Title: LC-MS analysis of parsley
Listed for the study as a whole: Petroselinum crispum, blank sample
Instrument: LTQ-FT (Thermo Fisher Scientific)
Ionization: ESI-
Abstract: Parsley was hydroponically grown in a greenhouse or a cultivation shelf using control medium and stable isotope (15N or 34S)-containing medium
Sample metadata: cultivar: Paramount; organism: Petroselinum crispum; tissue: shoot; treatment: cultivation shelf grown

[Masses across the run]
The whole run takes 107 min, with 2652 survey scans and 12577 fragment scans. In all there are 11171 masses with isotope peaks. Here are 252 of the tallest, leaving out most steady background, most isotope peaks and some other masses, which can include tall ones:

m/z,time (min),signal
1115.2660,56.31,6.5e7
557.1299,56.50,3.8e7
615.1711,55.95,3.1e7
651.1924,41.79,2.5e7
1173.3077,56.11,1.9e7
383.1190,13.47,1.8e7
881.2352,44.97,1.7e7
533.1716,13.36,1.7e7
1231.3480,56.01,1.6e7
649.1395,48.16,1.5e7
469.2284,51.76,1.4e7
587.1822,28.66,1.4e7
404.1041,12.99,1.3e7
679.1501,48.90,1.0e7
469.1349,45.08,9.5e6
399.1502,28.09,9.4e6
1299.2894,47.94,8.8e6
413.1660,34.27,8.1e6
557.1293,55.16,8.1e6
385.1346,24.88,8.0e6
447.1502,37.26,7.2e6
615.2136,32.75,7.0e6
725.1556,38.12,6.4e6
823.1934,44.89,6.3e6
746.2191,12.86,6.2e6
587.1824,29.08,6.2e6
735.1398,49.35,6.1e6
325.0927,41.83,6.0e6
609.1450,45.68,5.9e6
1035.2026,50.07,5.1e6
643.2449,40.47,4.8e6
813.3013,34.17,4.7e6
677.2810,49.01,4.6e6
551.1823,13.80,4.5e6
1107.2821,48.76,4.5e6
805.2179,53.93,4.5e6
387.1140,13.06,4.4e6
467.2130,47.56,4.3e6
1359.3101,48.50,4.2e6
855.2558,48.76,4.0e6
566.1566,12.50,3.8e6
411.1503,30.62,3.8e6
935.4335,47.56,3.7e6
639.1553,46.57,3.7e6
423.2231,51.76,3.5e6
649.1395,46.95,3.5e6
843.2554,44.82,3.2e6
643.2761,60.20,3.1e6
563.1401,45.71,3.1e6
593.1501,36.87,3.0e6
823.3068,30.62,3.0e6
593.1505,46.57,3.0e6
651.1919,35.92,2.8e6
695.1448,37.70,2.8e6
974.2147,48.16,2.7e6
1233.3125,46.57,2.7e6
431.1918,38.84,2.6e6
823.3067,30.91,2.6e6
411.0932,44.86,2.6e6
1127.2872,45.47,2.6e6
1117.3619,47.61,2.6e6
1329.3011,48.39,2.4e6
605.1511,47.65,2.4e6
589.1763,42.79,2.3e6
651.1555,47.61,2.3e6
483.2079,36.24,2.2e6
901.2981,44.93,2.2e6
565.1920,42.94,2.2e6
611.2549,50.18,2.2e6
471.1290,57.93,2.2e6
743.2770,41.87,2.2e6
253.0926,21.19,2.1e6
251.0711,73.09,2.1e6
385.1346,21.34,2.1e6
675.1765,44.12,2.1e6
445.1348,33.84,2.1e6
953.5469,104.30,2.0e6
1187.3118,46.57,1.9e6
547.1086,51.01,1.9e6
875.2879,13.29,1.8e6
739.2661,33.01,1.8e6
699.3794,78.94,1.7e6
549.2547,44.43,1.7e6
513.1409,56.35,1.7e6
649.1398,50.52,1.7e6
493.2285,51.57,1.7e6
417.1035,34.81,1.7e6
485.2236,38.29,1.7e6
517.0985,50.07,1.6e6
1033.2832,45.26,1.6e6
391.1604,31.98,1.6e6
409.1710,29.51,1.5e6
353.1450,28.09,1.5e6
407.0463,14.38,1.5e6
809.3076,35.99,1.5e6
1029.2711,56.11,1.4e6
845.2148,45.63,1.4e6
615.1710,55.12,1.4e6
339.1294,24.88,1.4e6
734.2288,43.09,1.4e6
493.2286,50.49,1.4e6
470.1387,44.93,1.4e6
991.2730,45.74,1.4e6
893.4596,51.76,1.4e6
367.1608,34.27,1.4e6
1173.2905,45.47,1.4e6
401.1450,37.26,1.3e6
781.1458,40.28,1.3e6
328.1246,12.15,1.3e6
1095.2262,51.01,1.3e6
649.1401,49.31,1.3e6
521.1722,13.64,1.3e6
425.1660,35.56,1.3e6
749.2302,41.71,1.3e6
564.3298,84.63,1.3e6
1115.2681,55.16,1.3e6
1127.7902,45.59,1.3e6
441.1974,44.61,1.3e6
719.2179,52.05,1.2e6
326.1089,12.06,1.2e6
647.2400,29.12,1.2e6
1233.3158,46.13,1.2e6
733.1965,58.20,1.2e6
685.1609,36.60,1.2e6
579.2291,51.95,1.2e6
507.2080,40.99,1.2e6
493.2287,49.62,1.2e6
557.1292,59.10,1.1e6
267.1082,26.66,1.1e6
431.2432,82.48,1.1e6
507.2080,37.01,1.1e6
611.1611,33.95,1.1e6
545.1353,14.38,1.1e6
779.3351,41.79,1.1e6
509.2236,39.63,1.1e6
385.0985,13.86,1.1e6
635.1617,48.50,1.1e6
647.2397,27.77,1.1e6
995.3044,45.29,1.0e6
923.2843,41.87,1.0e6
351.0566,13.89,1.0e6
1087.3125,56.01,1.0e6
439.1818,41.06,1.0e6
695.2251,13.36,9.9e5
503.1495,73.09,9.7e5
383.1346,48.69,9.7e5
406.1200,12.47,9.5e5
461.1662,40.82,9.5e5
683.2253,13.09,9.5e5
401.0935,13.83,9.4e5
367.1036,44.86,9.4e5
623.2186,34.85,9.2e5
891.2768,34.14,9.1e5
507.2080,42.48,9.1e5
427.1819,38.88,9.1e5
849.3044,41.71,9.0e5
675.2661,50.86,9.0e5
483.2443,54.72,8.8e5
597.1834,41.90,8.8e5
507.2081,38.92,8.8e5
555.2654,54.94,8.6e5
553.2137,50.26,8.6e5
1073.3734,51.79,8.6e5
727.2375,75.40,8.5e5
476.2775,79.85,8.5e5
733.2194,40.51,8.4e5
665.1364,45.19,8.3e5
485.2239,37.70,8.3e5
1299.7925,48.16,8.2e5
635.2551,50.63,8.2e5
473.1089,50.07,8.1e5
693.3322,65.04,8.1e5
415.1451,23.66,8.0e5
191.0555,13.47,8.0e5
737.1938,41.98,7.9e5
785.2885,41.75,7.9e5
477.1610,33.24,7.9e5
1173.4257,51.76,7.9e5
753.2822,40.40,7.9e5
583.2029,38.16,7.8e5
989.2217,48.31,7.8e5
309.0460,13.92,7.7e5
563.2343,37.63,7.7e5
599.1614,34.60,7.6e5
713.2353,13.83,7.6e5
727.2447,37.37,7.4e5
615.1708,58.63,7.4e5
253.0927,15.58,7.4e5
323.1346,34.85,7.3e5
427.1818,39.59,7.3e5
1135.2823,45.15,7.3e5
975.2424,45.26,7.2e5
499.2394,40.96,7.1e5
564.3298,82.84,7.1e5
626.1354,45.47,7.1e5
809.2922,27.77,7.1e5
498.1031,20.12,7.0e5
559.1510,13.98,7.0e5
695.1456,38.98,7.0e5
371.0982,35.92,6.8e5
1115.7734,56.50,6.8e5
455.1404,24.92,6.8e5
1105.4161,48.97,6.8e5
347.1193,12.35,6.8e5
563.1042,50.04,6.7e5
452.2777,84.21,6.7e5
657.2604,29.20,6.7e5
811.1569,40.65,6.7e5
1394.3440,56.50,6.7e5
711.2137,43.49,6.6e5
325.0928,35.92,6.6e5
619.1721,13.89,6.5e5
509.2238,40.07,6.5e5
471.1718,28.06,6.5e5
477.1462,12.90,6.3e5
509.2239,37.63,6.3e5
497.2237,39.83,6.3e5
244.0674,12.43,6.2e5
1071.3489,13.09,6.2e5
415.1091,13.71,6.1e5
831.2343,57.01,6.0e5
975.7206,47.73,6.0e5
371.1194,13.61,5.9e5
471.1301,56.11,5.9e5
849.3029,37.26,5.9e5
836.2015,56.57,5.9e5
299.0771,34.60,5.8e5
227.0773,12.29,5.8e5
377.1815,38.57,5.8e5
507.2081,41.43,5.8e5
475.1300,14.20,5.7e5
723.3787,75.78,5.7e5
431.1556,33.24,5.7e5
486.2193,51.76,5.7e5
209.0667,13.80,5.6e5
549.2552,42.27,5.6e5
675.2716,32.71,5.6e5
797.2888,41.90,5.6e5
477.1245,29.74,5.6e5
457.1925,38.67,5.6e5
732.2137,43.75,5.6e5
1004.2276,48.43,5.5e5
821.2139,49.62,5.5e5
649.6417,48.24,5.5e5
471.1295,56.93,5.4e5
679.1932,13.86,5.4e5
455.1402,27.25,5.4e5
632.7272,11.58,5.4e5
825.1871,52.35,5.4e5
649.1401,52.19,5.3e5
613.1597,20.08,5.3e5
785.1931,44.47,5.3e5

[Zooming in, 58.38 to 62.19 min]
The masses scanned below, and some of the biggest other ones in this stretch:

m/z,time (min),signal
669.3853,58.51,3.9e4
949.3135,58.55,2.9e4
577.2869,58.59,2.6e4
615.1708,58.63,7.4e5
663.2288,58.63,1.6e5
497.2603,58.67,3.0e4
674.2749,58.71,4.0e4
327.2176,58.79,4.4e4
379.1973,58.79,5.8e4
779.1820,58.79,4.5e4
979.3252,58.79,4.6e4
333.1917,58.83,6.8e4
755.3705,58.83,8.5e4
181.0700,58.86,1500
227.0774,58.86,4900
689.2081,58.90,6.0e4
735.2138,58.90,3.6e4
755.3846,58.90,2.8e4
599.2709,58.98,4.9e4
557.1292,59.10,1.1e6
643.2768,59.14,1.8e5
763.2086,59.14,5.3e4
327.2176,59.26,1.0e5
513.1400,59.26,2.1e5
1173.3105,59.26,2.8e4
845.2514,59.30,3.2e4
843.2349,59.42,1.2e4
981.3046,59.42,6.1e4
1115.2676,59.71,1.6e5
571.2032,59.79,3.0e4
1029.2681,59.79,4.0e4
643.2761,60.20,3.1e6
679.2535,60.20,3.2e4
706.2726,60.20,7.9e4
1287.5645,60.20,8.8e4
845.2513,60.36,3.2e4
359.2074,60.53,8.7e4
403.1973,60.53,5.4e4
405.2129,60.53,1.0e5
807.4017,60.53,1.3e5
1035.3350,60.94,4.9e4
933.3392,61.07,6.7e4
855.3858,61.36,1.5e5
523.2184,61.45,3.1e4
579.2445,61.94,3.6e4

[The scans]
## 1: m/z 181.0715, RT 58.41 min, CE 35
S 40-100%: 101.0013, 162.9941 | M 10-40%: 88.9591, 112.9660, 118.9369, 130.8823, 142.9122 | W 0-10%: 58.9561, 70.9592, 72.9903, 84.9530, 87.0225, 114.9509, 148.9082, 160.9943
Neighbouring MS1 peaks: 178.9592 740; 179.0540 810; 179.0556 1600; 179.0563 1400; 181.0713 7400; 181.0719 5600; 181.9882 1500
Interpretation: Best ion formula, uncertain: C6H13O6-. Much of the strong signal is not assigned to this ion.

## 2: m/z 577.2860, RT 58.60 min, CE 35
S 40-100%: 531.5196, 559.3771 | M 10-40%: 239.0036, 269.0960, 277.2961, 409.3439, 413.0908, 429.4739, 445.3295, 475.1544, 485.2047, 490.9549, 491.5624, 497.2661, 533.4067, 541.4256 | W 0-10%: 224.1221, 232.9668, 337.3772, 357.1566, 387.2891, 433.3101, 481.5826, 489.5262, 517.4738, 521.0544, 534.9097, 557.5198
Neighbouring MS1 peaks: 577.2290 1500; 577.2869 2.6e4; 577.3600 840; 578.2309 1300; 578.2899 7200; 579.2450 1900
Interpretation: Best ion formula, uncertain: C27H45O13-. Much of the strong signal is not assigned to this ion.

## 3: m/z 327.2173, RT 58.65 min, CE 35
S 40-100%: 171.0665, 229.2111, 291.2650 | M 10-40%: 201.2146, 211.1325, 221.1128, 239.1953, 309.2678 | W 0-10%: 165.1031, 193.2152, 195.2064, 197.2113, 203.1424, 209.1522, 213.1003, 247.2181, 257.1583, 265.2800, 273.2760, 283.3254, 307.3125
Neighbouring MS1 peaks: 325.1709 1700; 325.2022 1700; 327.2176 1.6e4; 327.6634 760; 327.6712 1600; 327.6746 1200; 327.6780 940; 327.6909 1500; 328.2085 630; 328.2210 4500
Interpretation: Best ion formula, uncertain: C18H31O5-. Much of the strong signal is not assigned to this ion.

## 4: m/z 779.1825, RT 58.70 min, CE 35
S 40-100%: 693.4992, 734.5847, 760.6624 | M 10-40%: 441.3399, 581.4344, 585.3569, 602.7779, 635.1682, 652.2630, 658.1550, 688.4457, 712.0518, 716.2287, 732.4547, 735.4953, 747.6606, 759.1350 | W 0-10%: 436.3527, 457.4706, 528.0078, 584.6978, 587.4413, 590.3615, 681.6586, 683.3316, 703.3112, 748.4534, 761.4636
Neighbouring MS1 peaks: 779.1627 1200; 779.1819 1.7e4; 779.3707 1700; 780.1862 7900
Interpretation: Best ion formula, uncertain: C38H35O18-. Much of the strong signal is not assigned to this ion.

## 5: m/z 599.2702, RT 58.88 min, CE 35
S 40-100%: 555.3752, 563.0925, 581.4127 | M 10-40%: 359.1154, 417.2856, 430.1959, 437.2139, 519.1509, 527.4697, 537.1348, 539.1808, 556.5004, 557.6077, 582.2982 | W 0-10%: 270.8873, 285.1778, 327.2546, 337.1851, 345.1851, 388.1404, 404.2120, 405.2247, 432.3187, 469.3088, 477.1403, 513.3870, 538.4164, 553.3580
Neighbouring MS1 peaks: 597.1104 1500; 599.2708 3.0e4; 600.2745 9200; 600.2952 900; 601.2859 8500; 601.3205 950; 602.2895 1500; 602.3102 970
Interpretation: Best ion formula, uncertain: C29H43O13-. Much of the strong signal is not assigned to this ion.

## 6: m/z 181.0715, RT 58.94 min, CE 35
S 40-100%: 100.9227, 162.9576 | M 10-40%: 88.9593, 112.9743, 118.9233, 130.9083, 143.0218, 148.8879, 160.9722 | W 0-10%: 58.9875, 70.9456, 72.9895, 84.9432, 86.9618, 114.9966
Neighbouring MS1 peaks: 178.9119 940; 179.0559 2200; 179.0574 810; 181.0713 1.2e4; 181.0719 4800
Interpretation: Best ion formula, uncertain: C6H13O6-. Much of the strong signal is not assigned to this ion.

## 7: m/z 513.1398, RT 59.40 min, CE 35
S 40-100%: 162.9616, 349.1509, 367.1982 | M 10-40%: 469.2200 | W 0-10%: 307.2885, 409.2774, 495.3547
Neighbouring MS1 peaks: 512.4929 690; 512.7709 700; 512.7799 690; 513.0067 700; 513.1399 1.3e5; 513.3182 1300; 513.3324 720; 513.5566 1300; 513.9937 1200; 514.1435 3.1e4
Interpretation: Candidate ion formulas, none certain: C18H31N2O11P2- 0.15.

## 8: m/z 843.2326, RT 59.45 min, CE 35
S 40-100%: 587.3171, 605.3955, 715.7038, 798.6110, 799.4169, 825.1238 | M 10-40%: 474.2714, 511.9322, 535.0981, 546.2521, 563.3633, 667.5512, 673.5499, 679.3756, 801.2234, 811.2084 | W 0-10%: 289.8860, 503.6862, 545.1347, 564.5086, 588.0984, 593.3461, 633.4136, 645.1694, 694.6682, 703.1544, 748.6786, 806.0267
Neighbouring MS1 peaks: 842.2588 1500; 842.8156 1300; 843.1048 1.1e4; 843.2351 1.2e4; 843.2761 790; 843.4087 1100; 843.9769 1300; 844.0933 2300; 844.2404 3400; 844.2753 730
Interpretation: Not annotated. The spectrum may be mixed.

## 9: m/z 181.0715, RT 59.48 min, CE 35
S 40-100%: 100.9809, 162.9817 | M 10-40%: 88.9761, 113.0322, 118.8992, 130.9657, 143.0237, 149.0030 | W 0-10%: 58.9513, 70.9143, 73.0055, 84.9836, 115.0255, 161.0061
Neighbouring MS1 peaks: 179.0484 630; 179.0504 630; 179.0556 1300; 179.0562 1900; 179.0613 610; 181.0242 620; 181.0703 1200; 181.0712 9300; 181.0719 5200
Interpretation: Best ion formula, uncertain: C6H13O6-. A better scan would help confirm this. Much of the strong signal is not assigned to this ion.

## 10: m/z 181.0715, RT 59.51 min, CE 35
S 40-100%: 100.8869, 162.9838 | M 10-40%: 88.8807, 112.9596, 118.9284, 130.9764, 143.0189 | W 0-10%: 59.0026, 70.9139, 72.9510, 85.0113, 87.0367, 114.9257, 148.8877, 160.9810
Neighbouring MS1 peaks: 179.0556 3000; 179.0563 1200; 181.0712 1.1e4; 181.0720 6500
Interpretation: Best ion formula, uncertain: C6H13O6-. A better scan would help confirm this. Much of the strong signal is not assigned to this ion.

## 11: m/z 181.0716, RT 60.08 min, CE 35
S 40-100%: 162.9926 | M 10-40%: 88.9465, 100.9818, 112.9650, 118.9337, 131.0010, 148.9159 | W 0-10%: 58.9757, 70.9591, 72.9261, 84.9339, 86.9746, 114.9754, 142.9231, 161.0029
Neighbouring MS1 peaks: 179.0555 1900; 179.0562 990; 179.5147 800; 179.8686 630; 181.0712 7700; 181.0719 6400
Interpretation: Best ion formula, uncertain: C6H13O6-. Much of the strong signal is not assigned to this ion.

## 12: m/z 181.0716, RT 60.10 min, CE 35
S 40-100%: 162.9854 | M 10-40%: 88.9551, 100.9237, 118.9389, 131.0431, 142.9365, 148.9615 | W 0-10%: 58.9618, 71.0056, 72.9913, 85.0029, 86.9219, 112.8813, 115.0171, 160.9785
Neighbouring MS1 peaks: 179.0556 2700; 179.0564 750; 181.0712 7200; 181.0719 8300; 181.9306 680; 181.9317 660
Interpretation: Best ion formula, uncertain: C6H13O6-. A better scan would help confirm this. Much of the strong signal is not assigned to this ion.

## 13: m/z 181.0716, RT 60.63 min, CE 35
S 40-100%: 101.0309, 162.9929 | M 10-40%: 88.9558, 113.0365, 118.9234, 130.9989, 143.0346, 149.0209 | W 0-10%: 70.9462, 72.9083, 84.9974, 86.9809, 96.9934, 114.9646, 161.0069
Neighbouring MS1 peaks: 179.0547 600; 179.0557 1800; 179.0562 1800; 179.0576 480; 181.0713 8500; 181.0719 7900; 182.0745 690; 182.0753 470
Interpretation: Best ion formula, uncertain: C6H13O6-. Much of the strong signal is not assigned to this ion. The spectrum may be mixed.

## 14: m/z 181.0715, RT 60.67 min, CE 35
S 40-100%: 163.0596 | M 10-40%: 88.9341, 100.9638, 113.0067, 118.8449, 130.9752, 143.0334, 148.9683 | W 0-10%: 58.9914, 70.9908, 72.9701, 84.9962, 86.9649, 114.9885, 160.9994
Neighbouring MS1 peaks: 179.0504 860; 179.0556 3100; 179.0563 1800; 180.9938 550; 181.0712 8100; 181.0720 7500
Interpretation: Best ion formula, uncertain: C6H13O6-. Much of the strong signal is not assigned to this ion.

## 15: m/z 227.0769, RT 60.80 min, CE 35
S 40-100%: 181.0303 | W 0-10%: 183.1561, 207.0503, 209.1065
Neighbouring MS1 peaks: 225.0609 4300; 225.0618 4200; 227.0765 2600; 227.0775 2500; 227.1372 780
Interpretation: Best ion formula, uncertain: C7H15O8-. Another ion of the same compound would help confirm this. Much of the strong signal is not assigned to this ion. The spectrum may be mixed.

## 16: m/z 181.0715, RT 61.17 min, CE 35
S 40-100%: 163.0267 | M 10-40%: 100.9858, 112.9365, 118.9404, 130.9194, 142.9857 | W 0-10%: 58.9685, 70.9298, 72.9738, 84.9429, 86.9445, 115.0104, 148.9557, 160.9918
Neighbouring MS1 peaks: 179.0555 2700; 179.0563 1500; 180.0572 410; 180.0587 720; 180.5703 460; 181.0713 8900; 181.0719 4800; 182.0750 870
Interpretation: Best ion formula, uncertain: C6H13O6-. A better scan would help confirm this. Much of the strong signal is not assigned to this ion.

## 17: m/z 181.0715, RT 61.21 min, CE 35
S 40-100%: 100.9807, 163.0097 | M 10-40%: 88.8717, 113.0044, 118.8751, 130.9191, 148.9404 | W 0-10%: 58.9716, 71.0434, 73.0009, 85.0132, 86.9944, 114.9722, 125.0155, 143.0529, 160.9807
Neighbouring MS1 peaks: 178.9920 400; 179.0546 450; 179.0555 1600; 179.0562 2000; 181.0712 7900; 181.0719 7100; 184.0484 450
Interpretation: Best ion formula, uncertain: C6H13O6-. Much of the strong signal is not assigned to this ion.

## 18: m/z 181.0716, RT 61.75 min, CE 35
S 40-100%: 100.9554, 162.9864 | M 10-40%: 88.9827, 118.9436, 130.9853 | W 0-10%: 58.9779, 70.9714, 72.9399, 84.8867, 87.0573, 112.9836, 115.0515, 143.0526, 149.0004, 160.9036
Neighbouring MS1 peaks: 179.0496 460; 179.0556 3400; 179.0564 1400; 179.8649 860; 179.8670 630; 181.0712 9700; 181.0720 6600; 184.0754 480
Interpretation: Best ion formula, uncertain: C6H13O6-. Much of the strong signal is not assigned to this ion.

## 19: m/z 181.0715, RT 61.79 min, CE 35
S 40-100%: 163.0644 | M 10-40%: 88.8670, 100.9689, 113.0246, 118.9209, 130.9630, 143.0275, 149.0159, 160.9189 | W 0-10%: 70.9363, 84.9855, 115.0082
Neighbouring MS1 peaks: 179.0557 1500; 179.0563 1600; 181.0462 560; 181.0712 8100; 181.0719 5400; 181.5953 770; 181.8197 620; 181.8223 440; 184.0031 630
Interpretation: Best ion formula, uncertain: C6H13O6-. Much of the strong signal is not assigned to this ion. The spectrum may be mixed.

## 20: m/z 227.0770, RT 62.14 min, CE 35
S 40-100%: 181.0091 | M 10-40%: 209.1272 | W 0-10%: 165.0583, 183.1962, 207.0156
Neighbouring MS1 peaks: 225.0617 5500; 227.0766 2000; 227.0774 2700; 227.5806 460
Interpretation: Best ion formula, uncertain: C7H15O8-. Much of the strong signal is not assigned to this ion.

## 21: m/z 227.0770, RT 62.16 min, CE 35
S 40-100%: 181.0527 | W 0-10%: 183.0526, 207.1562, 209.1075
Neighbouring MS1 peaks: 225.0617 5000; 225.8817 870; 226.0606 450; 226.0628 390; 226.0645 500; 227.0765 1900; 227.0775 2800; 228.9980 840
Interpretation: Best ion formula, uncertain: C7H15O8-. Another ion of the same compound would help confirm this. Much of the strong signal is not assigned to this ion.

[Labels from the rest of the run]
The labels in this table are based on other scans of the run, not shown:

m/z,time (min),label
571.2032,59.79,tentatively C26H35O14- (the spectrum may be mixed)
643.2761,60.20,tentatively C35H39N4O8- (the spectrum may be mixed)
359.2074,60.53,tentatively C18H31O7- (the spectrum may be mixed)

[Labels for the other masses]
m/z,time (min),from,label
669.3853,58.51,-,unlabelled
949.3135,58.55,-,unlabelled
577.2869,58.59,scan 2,tentatively C27H45O13- (the spectrum may be mixed)
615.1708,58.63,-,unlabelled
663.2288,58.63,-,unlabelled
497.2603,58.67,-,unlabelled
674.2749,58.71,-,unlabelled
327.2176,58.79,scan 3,tentatively C18H31O5- (the spectrum may be mixed)
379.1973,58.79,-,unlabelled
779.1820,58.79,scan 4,tentatively C38H35O18- (the spectrum may be mixed)
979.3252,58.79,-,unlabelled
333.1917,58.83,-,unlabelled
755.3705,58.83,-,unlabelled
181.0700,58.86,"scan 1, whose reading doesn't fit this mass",unlabelled
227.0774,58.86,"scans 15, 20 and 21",tentatively C7H15O8- (the spectrum may be mixed)
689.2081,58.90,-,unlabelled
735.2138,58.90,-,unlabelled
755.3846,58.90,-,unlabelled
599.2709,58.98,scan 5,tentatively C29H43O13- (the spectrum may be mixed)
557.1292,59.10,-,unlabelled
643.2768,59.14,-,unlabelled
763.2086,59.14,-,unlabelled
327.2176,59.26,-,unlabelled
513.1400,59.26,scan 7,unlabelled
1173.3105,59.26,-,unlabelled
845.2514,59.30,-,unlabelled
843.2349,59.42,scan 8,unlabelled
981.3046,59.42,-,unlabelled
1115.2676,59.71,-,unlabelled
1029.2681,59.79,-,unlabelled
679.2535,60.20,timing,probably [M+Cl]- of the molecule that gives 643.2761 (tentatively C35H40N4O8)
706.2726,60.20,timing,probably [M+NO3]- of the molecule that gives 643.2761 (tentatively C35H40N4O8)
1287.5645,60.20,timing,probably [2M-H]- of the molecule that gives 643.2761 (tentatively C35H40N4O8)
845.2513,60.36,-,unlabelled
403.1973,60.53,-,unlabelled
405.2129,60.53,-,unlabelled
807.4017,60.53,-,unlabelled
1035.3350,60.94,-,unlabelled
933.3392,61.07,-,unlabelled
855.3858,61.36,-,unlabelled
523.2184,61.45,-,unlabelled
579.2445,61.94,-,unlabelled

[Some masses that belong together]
- At 60.20 min, 4 masses probably come from one molecule, C35H40N4O8: 643.2761 [M-H]-, 679.2535 [M+Cl]-, 706.2726 [M+NO3]- and 1287.5645 [2M-H]-.